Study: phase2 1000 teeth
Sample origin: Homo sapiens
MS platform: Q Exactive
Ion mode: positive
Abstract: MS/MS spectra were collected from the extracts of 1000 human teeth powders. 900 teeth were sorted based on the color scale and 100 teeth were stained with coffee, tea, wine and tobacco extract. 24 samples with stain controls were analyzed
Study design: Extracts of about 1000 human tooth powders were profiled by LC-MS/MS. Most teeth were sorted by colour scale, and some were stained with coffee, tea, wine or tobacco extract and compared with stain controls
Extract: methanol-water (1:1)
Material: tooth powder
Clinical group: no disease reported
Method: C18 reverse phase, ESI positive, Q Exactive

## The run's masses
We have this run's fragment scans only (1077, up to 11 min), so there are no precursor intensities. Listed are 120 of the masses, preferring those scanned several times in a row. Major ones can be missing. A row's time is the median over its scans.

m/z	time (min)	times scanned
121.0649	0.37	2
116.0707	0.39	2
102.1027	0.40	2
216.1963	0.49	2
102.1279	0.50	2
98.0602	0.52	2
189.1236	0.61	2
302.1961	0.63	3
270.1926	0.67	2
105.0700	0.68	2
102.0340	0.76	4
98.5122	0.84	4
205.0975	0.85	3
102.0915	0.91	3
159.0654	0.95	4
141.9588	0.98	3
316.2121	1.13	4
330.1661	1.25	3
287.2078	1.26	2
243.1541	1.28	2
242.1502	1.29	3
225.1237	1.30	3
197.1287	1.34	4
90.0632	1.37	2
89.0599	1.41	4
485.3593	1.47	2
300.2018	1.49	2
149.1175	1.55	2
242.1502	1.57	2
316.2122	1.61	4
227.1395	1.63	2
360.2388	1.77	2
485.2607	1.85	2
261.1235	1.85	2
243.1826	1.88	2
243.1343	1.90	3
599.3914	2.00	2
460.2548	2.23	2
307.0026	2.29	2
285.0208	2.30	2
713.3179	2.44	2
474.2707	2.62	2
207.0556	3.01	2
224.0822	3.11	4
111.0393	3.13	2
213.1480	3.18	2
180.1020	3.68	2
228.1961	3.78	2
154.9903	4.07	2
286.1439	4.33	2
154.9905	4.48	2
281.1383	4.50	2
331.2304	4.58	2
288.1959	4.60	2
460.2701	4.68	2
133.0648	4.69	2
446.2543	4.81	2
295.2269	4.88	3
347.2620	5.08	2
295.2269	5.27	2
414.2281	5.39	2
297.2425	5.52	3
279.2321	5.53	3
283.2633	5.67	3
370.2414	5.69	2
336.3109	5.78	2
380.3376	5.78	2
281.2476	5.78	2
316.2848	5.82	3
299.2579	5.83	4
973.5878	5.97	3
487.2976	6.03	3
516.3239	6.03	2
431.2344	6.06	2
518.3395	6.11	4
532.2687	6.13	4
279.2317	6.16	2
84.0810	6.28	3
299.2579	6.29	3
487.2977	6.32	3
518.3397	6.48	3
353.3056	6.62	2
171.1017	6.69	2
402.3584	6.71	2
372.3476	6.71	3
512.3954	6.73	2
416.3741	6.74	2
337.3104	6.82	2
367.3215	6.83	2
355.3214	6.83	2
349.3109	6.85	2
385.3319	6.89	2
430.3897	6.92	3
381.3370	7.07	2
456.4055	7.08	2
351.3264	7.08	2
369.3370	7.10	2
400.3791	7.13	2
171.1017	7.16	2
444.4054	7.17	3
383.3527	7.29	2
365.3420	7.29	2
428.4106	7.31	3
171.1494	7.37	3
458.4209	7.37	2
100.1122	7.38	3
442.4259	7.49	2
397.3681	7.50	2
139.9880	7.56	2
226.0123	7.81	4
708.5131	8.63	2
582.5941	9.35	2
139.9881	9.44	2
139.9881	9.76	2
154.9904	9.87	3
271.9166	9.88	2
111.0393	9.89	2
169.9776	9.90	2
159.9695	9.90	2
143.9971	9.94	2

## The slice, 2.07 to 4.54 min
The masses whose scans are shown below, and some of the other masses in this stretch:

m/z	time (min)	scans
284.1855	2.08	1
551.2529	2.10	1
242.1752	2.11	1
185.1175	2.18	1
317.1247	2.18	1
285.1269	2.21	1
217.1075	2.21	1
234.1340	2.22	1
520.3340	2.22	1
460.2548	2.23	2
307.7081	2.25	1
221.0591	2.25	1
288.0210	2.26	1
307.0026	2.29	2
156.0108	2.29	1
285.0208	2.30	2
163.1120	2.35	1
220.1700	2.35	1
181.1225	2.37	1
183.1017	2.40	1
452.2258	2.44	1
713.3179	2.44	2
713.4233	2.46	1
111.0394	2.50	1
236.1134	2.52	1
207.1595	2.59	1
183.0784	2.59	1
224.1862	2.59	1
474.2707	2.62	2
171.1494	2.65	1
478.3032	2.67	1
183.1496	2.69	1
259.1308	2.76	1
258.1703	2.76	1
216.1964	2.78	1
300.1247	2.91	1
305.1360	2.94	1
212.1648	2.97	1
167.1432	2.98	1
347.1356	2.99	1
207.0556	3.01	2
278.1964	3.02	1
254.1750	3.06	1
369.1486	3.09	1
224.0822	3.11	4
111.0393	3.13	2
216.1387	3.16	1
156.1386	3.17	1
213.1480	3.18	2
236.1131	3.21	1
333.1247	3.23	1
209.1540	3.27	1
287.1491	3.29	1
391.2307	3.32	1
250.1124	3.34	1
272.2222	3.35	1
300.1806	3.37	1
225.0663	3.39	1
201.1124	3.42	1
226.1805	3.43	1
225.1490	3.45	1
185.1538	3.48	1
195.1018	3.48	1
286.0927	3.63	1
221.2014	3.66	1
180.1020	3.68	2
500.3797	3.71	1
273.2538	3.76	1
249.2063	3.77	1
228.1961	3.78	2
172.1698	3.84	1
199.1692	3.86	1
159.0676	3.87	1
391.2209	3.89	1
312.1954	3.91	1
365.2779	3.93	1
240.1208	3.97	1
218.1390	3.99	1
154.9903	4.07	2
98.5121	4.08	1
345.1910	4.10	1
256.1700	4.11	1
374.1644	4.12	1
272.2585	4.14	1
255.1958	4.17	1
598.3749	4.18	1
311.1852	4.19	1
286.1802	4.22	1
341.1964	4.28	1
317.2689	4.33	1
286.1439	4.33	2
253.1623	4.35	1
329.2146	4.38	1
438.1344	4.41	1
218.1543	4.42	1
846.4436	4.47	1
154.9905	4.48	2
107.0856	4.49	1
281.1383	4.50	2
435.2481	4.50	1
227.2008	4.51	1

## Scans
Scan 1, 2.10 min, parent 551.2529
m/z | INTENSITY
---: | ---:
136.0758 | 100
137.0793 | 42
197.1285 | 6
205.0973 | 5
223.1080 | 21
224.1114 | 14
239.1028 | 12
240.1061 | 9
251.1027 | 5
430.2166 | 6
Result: Ion formula probably C25H36N5O9+. What was isolated is the M+1 isotope of that ion. Confidence 0.70.

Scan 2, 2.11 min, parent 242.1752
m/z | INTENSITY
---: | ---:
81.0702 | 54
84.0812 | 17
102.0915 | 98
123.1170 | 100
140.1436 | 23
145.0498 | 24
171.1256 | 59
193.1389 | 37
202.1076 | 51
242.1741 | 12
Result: The ion is C13H24NO3+. Another ion of the same compound would help confirm this. Confidence 0.91.
Peak formulas, by exact mass:
242.1741: C13H24NO3+ precursor
123.1170: C9H15+
81.0702: C6H9+

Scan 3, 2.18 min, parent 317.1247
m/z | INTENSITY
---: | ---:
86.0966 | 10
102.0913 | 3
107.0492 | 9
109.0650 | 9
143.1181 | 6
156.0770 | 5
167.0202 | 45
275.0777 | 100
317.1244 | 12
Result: Likely formula C15H16N4O4 ([M+H]+, ion C15H17N4O4+). Confidence 0.95.
Peak formulas, by exact mass:
317.1244: C15H17N4O4+ precursor
275.0777: C12H11N4O4+ (loss of C3H6)
167.0202: C5H3N4O3+
156.0770: C6H10N3O2+
109.0650: C7H9O+
107.0492: C7H7O+
86.0966: C5H12N+

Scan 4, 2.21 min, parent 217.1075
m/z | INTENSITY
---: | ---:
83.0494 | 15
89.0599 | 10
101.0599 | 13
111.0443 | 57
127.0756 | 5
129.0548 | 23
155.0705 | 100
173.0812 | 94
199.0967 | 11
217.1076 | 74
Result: The ion is C10H17O5+. Confidence 0.99.
Peak formulas, by exact mass:
217.1076: C10H17O5+ precursor
199.0967: C10H15O4+ (loss of H2O)
173.0812: C8H13O4+ (loss of C2H4O)
155.0705: C8H11O3+ (loss of C2H6O2)
129.0548: C6H9O3+ (loss of C4H8O2)
127.0756: C7H11O2+ (loss of C3H6O3)
111.0443: C6H7O2+
101.0599: C5H9O2+
89.0599: C4H9O2+
83.0494: C5H7O+

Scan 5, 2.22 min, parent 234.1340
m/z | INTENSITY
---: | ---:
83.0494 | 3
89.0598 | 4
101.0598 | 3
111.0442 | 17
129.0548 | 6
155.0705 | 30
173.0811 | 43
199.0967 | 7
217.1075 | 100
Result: The ion is C10H20NO5+. Confidence 1.00.
Peak formulas, by exact mass:
217.1075: C10H17O5+ (loss of NH3)
199.0967: C10H15O4+ (loss of H2O + NH3)
173.0811: C8H13O4+ (loss of C2H7NO)
155.0705: C8H11O3+
129.0548: C6H9O3+
111.0442: C6H7O2+

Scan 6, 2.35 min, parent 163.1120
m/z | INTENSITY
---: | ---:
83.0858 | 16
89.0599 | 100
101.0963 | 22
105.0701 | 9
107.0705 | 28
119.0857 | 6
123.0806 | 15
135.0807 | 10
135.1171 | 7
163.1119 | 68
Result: Ion formula probably C11H15O+.

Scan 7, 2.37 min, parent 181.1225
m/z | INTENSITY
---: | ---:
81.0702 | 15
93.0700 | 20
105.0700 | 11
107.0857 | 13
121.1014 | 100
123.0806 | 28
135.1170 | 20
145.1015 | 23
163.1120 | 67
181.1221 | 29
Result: The ion is C11H17O2+. Confidence 1.00.
Peak formulas, by exact mass:
181.1221: C11H17O2+ precursor
163.1120: C11H15O+ (loss of H2O)
145.1015: C11H13+ (loss of 2 H2O)
135.1170: C10H15+ (loss of CH2O2)
123.0806: C8H11O+ (loss of C3H6O)
121.1014: C9H13+ (loss of C2H4O2)
107.0857: C8H11+ (loss of C3H6O2)
105.0700: C8H9+ (loss of C3H8O2)
93.0700: C7H9+ (loss of C4H8O2)
81.0702: C6H9+

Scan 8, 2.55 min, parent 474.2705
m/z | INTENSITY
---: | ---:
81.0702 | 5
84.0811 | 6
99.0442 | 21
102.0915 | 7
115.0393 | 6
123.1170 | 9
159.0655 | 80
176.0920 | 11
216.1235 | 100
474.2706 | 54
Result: Ion formula probably C23H40NO9+. A better scan would help confirm this. Confidence 0.87.
Peak formulas, by exact mass:
474.2706: C23H40NO9+ precursor
216.1235: C10H18NO4+
176.0920: C7H14NO4+
159.0655: C7H11O4+
123.1170: C9H15+
115.0393: C5H7O3+
102.0915: C5H12NO+
99.0442: C5H7O2+
84.0811: C5H10N+
81.0702: C6H9+

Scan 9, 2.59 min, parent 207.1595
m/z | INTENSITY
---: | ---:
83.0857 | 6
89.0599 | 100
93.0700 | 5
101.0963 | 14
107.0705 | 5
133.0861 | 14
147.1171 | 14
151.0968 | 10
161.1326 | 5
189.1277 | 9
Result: C10H22O4, seen as [M+H]+; assigned to Triethylene glycol monobutyl ether, CCCCOCCOCCOCCO. Confidence 0.95. Likely class: Organooxygen compounds.
Chance of each structure for C10H22O4 [M+H]+:
Triethylene glycol monobutyl ether, CCCCOCCOCCOCCO 0.95
something else 0.05
Peak formulas, by exact mass:
151.0968: C6H15O4+ (loss of C4H8)
133.0861: C6H13O3+ (loss of C4H10O)
107.0705: C4H11O3+
101.0963: C6H13O+
93.0700: C7H9+
89.0599: C4H9O2+
83.0857: C6H11+

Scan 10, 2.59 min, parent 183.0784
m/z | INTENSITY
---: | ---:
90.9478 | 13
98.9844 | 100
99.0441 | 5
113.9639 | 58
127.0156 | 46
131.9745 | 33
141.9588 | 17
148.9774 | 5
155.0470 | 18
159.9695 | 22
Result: C6H15O4P, seen as [M+H]+; assigned to Triethyl phosphate, CCOP(=O)(OCC)OCC. Confidence 0.94. Likely class: Organic phosphoric acids and derivatives.
Chance of each structure for C6H15O4P [M+H]+:
Triethyl phosphate, CCOP(=O)(OCC)OCC 0.94
something else 0.06
Peak formulas, by exact mass:
155.0470: C4H12O4P+ (loss of C2H4)
127.0156: C2H8O4P+ (loss of C4H8)
98.9844: H4O4P+ (loss of C6H12)

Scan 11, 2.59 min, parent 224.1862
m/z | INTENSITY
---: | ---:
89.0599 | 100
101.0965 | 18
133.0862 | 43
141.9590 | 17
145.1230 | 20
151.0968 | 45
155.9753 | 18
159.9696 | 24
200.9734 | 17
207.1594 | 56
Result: Appears at about the same time as scan 9, and together they fit one molecule, C10H22O4, as [M+H]+ there and [M+NH4]+ here. C10H22O4, seen as [M+NH4]+; assigned to Triethylene glycol monobutyl ether, CCCCOCCOCCOCCO. Confidence 0.99. Likely class: Organooxygen compounds.
Chance of each structure for C10H22O4 [M+NH4]+:
Triethylene glycol monobutyl ether, CCCCOCCOCCOCCO 0.99
something else 0.01
Peak formulas, by exact mass:
207.1594: C10H23O4+ (loss of NH3)
151.0968: C6H15O4+ (loss of C4H11N)
145.1230: C8H17O2+
101.0965: C6H13O+
89.0599: C4H9O2+

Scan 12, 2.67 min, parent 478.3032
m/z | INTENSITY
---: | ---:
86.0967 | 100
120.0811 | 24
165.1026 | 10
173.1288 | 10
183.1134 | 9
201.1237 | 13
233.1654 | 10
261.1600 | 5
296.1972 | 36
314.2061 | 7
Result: Likely formula C24H39N5O5 ([M+H]+, ion C24H40N5O5+). Confidence 0.94. Likely class: Polypeptides.
Peak formulas, by exact mass:
296.1972: C15H26N3O3+
261.1600: C15H21N2O2+
233.1654: C14H21N2O+
201.1237: C9H17N2O3+
183.1134: C9H15N2O2+
173.1288: C8H17N2O2+
165.1026: C9H13N2O+
120.0811: C8H10N+
86.0967: C5H12N+

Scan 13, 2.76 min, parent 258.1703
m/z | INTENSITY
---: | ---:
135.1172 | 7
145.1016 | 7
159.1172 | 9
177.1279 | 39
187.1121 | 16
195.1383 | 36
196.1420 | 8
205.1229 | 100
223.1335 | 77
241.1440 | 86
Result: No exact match. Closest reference: Isolactarorufin, CC1(C)CC2C(C1)C(C)(O)C13CC1(COC3=O)C2O ([M+NH4]+ 284.1856), shifted by -26.0157 (-C2H2). That gives C13H20O4 ([M+NH4]+). The scaffold is a hypothesis.
Peak formulas, by exact mass:
241.1440: C13H21O4+ (loss of NH3)
223.1335: C13H19O3+ (loss of H2O + NH3)
205.1229: C13H17O2+ (loss of 2 H2O + NH3)
195.1383: C12H19O2+ (loss of CH5NO2)
187.1121: C13H15O+
177.1279: C12H17O+
159.1172: C12H15+
145.1016: C11H13+
135.1172: C10H15+

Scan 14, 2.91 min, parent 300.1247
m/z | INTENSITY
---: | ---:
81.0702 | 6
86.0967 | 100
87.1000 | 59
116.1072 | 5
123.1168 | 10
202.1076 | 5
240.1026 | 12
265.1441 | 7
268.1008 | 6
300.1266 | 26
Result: Neutral losses: C2H4O2 to 240.1026. By mass alone: 123.1168 C9H15+, 86.0967 C5H12N+, 81.0702 C6H9+.

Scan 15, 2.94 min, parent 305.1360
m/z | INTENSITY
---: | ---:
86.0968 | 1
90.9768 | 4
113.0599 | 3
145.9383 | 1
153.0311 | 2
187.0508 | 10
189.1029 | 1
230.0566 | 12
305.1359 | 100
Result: The ion is C15H22NaO5+. A better scan would help confirm this.

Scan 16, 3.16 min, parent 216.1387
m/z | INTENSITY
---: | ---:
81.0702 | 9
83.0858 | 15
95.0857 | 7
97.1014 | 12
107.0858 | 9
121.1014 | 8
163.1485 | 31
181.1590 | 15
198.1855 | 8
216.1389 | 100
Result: Likely formula C14H17NO ([M+H]+, ion C14H18NO+). Confidence 0.78.
Peak formulas, by exact mass:
216.1389: C14H18NO+ precursor
121.1014: C9H13+ (loss of C5H5NO)
107.0858: C8H11+
97.1014: C7H13+
95.0857: C7H11+
83.0858: C6H11+
81.0702: C6H9+

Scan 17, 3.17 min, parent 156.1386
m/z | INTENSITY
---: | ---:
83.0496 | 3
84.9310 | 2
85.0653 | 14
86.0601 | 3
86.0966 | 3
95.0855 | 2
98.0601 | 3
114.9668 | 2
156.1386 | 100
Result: The ion is C9H18NO+. Confidence 0.98.
Peak formulas, by exact mass:
156.1386: C9H18NO+ precursor
98.0601: C5H8NO+ (loss of C4H10)
95.0855: C7H11+ (loss of C2H7NO)
86.0966: C5H12N+ (loss of C4H6O)
86.0601: C4H8NO+ (loss of C5H10)
85.0653: C5H9O+ (loss of C4H9N)
83.0496: C5H7O+ (loss of C4H11N)

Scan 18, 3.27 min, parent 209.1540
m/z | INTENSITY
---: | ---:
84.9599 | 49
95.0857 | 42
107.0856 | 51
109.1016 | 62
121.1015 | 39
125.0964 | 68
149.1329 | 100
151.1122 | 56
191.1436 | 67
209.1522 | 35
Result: The ion is C13H21O2+. Confidence 1.00.
Chance of each structure for C13H20O2 [M+H]+:
CC(=O)C=CC12OC1(C)CCCC2(C)C 0.11
3,3,5-trimethyl-4-[(E)-3-oxobut-1-enyl]cyclohexan-1-one, CC(=O)C=CC1C(C)CC(=O)CC1(C)C 0.03
something else 0.86
Peak formulas, by exact mass:
209.1522: C13H21O2+ precursor
191.1436: C13H19O+ (loss of H2O)
151.1122: C10H15O+ (loss of C3H6O)
149.1329: C11H17+ (loss of C2H4O2)
125.0964: C8H13O+ (loss of C5H8O)
121.1015: C9H13+ (loss of C4H8O2)
109.1016: C8H13+
107.0856: C8H11+
95.0857: C7H11+

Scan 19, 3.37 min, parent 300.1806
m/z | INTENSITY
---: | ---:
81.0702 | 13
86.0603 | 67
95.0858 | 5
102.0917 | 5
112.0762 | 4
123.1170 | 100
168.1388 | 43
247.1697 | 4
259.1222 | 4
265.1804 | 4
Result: The ion is C15H26NO5+. Confidence 1.00.
Peak formulas, by exact mass:
168.1388: C10H18NO+
123.1170: C9H15+
102.0917: C5H12NO+
95.0858: C7H11+
86.0603: C4H8NO+
81.0702: C6H9+

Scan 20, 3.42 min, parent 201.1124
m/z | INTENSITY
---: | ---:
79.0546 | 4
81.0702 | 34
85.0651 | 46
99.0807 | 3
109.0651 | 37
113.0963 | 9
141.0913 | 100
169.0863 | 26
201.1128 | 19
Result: The ion is C10H17O4+. Confidence 1.00.
Peak formulas, by exact mass:
201.1128: C10H17O4+ precursor
169.0863: C9H13O3+ (loss of CH4O)
141.0913: C8H13O2+ (loss of C2H4O2)
113.0963: C7H13O+ (loss of C3H4O3)
109.0651: C7H9O+ (loss of C3H8O3)
85.0651: C5H9O+
81.0702: C6H9+

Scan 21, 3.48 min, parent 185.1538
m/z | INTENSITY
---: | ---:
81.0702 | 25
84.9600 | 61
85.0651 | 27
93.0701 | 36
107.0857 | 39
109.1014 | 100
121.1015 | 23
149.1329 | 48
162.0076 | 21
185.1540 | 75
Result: Likely formula C11H20O2 ([M+H]+, ion C11H21O2+). Confidence 0.91.
Peak formulas, by exact mass:
185.1540: C11H21O2+ precursor
149.1329: C11H17+ (loss of 2 H2O)
121.1015: C9H13+
109.1014: C8H13+ (loss of C3H8O2)
107.0857: C8H11+
93.0701: C7H9+
85.0651: C5H9O+
81.0702: C6H9+

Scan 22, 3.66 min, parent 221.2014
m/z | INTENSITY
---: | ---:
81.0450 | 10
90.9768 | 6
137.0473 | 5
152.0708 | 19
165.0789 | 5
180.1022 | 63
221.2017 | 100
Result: By mass alone: 81.0450 C4H5N2+.

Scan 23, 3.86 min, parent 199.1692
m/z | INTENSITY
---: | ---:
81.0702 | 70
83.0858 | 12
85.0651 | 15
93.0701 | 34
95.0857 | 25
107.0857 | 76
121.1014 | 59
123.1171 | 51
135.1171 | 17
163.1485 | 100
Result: Likely formula C12H22O2 ([M+H]+, ion C12H23O2+). Confidence 0.83.
Peak formulas, by exact mass:
163.1485: C12H19+ (loss of 2 H2O)
135.1171: C10H15+
123.1171: C9H15+ (loss of C3H8O2)
121.1014: C9H13+
107.0857: C8H11+
95.0857: C7H11+
93.0701: C7H9+
85.0651: C5H9O+
83.0858: C6H11+
81.0702: C6H9+

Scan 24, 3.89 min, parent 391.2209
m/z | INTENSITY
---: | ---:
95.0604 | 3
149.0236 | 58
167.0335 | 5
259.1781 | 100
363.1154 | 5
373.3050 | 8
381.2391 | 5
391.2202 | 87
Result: Tentatively O=C(O)CCCCCCC1C(=O)NC(=O)N1CCC(O)C1CCCCC1 (C19H32N2O5, [M+Na]+). Confidence 0.53.
Chance of each structure for C19H32N2O5 [M+Na]+:
O=C(O)CCCCCCC1C(=O)NC(=O)N1CCC(O)C1CCCCC1 0.53
something else 0.47
Peak formulas, by exact mass:
391.2202: C19H32N2NaO5+ precursor
259.1781: C14H24N2NaO+
167.0335: C8H7O4+
149.0236: C8H5O3+

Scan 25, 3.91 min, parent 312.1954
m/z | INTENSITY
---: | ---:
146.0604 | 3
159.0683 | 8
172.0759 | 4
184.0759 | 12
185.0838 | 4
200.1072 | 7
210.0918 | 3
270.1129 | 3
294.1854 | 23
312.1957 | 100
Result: Best formula C20H25NO2 as [M+H]+; not identified further.
Peak formulas, by exact mass:
312.1957: C20H26NO2+ precursor
294.1854: C20H24NO+ (loss of H2O)
210.0918: C14H12NO+
200.1072: C13H14NO+
185.0838: C12H11NO+•
184.0759: C12H10NO+
172.0759: C11H10NO+
159.0683: C10H9NO+•
146.0604: C9H8NO+

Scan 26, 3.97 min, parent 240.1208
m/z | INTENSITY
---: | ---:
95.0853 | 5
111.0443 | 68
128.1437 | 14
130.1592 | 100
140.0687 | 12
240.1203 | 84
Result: Ion formula probably C10H19NNaO4+. A better scan would help confirm this.

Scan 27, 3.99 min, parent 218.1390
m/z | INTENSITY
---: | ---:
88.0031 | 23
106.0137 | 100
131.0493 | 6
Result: The ion is C10H20NO4+. Confidence 0.99.
Peak formulas, by exact mass:
106.0137: C2H4NO4+
88.0031: C2H2NO3+

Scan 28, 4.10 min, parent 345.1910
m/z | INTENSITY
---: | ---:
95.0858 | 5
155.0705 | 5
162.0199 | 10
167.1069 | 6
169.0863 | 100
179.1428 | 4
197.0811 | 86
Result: Ion formula probably C17H29O7+. Confidence 0.66.
Peak formulas, by exact mass:
197.0811: C10H13O4+
169.0863: C9H13O3+
167.1069: C10H15O2+
155.0705: C8H11O3+
95.0858: C7H11+

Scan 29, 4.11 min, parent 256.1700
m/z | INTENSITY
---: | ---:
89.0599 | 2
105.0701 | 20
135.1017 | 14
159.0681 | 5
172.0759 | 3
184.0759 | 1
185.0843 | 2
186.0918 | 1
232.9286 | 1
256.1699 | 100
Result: The ion is C17H22NO+. Confidence 0.92.
Peak formulas, by exact mass:
256.1699: C17H22NO+ precursor
186.0918: C12H12NO+ (loss of C5H10)
184.0759: C12H10NO+ (loss of C5H12)
172.0759: C11H10NO+ (loss of C6H12)
159.0681: C10H9NO+•
105.0701: C8H9+

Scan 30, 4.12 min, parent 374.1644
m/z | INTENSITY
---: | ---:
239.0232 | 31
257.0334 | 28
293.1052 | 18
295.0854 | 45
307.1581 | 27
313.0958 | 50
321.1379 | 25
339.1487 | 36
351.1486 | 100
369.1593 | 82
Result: Ion formula probably C17H28NO6S+. A better scan would help confirm this.

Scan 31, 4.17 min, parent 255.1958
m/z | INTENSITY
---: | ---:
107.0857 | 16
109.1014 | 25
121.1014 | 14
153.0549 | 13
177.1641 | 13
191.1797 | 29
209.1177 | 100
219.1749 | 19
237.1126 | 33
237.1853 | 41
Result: The ion is C15H27O3+. Confidence 1.00.
Peak formulas, by exact mass:
237.1853: C15H25O2+ (loss of H2O)
219.1749: C15H23O+ (loss of 2 H2O)
191.1797: C14H23+ (loss of CH2O2 + H2O)
177.1641: C13H21+ (loss of C2H6O3)
121.1014: C9H13+
109.1014: C8H13+
107.0857: C8H11+

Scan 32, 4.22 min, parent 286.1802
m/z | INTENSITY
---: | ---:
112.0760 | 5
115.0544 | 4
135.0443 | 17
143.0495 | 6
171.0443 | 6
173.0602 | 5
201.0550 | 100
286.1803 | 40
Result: Ion formula probably C18H24NO2+.

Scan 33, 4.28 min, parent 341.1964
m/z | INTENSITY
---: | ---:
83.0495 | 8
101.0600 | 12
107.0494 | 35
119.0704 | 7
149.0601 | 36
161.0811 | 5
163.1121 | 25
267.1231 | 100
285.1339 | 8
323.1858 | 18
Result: The ion is C18H29O6+. Confidence 1.00. Likely class: Benzene and substituted derivatives.
Peak formulas, by exact mass:
323.1858: C18H27O5+ (loss of H2O)
285.1339: C14H21O6+ (loss of C4H8)
267.1231: C14H19O5+ (loss of C4H10O)
163.1121: C11H15O+
161.0811: C7H13O4+
149.0601: C9H9O2+
119.0704: C5H11O3+
107.0494: C7H7O+
101.0600: C5H9O2+
83.0495: C5H7O+

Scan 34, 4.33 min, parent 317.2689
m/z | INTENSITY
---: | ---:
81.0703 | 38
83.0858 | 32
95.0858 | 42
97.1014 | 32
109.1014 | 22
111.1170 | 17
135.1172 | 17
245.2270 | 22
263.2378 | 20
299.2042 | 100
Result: Ion formula probably C18H37O4+. Confidence 0.83. Likely class: Fatty Acyls.
Peak formulas, by exact mass:
263.2378: C18H31O+ (loss of 3 H2O)
245.2270: C18H29+
135.1172: C10H15+
111.1170: C8H15+
109.1014: C8H13+
97.1014: C7H13+
95.0858: C7H11+
83.0858: C6H11+
81.0703: C6H9+

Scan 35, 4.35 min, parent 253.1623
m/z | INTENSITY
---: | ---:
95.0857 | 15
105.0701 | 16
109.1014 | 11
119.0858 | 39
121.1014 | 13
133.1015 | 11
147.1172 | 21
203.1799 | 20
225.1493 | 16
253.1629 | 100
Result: By mass alone: 147.1172 C11H15+, 133.1015 C10H13+, 121.1014 C9H13+, 119.0858 C9H11+, 109.1014 C8H13+, 105.0701 C8H9+, 95.0857 C7H11+. Tentative formulas, best first: C15H25OS+, score 0.39.

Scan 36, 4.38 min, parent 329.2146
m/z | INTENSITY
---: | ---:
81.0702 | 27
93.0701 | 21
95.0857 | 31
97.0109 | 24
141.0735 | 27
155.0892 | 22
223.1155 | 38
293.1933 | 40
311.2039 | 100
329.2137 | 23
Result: Ion formula probably C18H33O3S+. Confidence 0.76.
Peak formulas, by exact mass:
329.2137: C18H33O3S+ precursor
311.2039: C18H31O2S+ (loss of H2O)
293.1933: C18H29OS+ (loss of 2 H2O)
155.0892: C9H15S+
141.0735: C8H13S+
97.0109: C5H5S+
95.0857: C7H11+
93.0701: C7H9+
81.0702: C6H9+

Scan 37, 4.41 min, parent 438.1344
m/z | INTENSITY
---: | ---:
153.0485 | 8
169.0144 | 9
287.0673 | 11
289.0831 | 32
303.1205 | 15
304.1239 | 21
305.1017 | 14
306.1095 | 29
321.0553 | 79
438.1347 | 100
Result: No confident match or formula.

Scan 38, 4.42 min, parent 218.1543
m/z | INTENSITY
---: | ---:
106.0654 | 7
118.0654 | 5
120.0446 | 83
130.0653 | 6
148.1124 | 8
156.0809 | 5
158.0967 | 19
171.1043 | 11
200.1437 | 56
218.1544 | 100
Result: Likely formula C14H19NO ([M+H]+, ion C14H20NO+). Confidence 0.75.
Peak formulas, by exact mass:
218.1544: C14H20NO+ precursor
200.1437: C14H18N+ (loss of H2O)
171.1043: C12H13N+•
158.0967: C11H12N+ (loss of C3H8O)
156.0809: C11H10N+
148.1124: C10H14N+ (loss of C4H6O)
130.0653: C9H8N+ (loss of C5H12O)
120.0446: C7H6NO+ (loss of C7H14)
118.0654: C8H8N+
106.0654: C7H8N+

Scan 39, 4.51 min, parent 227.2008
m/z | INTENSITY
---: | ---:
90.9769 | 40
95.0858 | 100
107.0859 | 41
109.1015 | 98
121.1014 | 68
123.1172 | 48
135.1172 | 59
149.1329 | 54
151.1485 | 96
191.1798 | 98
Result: The ion is C14H27O2+. Confidence 1.00.
Peak formulas, by exact mass:
191.1798: C14H23+ (loss of 2 H2O)
151.1485: C11H19+ (loss of C3H8O2)
149.1329: C11H17+
123.1172: C9H15+
121.1014: C9H13+
109.1015: C8H13+
107.0859: C8H11+
95.0858: C7H11+

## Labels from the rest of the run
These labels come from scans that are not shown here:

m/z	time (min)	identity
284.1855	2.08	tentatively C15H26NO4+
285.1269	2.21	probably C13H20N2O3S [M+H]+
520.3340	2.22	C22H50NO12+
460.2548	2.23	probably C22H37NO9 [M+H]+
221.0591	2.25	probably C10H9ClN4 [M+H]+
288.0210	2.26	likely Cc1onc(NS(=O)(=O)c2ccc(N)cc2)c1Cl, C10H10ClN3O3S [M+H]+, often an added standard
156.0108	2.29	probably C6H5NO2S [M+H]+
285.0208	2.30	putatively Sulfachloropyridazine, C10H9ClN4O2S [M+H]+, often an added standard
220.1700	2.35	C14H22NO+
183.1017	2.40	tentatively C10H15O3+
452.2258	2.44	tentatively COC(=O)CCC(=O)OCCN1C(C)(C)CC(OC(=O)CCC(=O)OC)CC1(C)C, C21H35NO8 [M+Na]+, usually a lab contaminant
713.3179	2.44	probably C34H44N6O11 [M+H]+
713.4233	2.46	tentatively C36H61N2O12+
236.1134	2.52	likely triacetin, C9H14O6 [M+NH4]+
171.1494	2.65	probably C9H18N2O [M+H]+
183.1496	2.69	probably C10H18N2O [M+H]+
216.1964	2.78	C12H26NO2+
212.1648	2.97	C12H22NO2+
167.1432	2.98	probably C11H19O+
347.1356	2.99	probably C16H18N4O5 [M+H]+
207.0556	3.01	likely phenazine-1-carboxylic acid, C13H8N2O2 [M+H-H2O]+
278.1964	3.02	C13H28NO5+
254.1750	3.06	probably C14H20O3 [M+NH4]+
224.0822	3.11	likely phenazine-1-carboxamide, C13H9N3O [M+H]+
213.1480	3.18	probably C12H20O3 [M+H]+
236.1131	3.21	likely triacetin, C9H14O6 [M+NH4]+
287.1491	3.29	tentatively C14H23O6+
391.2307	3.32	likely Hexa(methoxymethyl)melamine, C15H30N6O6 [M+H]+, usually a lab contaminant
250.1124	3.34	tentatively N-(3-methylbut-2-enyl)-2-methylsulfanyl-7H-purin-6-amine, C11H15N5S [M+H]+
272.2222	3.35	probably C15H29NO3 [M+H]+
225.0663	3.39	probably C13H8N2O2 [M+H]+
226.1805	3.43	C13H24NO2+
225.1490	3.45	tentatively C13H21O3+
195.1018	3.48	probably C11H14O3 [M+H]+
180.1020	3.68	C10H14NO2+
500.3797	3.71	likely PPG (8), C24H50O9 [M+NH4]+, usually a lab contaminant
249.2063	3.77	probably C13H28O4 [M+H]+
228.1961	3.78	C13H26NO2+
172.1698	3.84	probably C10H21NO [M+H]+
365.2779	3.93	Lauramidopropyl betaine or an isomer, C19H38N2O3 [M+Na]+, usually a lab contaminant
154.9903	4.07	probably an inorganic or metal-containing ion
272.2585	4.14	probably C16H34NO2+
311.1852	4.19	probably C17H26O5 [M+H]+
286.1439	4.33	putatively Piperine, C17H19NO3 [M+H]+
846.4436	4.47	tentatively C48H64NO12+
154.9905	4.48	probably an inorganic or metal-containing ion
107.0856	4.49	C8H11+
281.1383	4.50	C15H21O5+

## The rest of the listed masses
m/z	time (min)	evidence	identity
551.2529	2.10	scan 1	perhaps an isotope peak of C25H36N5O9+
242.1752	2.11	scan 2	probably C13H24NO3+
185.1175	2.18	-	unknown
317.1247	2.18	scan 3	probably C15H16N4O4 [M+H]+
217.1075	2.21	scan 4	C10H17O5+
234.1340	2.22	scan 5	C10H20NO5+
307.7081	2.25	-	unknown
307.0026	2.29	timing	probably [M+Na]+ of the molecule that gives 285.0208 (putatively Sulfachloropyridazine), often an added standard
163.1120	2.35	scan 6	tentatively C11H15O+
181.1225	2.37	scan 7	C11H17O2+
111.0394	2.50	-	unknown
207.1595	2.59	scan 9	Triethylene glycol monobutyl ether, C10H22O4 [M+H]+, usually a lab contaminant
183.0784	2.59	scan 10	Triethyl phosphate, C6H15O4P [M+H]+, usually a lab contaminant
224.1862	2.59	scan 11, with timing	probably [M+NH4]+ of the molecule that gives 207.1595 (Triethylene glycol monobutyl ether), usually a lab contaminant
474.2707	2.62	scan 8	tentatively C23H40NO9+
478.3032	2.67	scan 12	probably C24H39N5O5 [M+H]+
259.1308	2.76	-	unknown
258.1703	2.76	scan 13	probably C13H20O4 [M+NH4]+
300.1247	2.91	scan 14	unknown
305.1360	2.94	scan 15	probably C15H22NaO5+
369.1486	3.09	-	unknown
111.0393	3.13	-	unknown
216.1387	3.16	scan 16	probably C14H17NO [M+H]+
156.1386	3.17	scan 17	C9H18NO+
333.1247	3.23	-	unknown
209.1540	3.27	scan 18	C13H21O2+
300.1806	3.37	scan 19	C15H26NO5+
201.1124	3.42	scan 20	C10H17O4+
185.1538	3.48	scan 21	probably C11H20O2 [M+H]+
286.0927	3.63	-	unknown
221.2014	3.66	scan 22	unknown
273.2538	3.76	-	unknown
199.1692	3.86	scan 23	probably C12H22O2 [M+H]+
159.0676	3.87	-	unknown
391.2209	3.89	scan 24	tentatively O=C(O)CCCCCCC1C(=O)NC(=O)N1CCC(O)C1CCCCC1, C19H32N2O5 [M+Na]+
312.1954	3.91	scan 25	probably C20H25NO2 [M+H]+
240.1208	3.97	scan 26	tentatively C10H19NNaO4+
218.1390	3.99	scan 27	C10H20NO4+
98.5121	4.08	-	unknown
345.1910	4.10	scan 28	tentatively C17H29O7+
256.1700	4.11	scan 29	C17H22NO+
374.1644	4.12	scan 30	tentatively C17H28NO6S+
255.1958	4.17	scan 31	C15H27O3+
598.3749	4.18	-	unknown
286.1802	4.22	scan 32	tentatively C18H24NO2+
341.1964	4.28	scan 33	C18H29O6+
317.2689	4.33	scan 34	tentatively C18H37O4+
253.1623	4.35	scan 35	unknown
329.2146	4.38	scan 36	tentatively C18H33O3S+
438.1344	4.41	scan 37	unknown
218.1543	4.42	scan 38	probably C14H19NO [M+H]+
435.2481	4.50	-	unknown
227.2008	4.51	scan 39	C14H27O2+

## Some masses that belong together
- At 2.30 min, 2 masses probably come from one molecule, putatively Sulfachloropyridazine (C10H9ClN4O2S), often an added standard: 285.0208 [M+H]+ and 307.0026 [M+Na]+.
- At 2.59 min, 2 masses probably come from one molecule, Triethylene glycol monobutyl ether (C10H22O4), usually a lab contaminant: 207.1595 [M+H]+ and 224.1862 [M+NH4]+.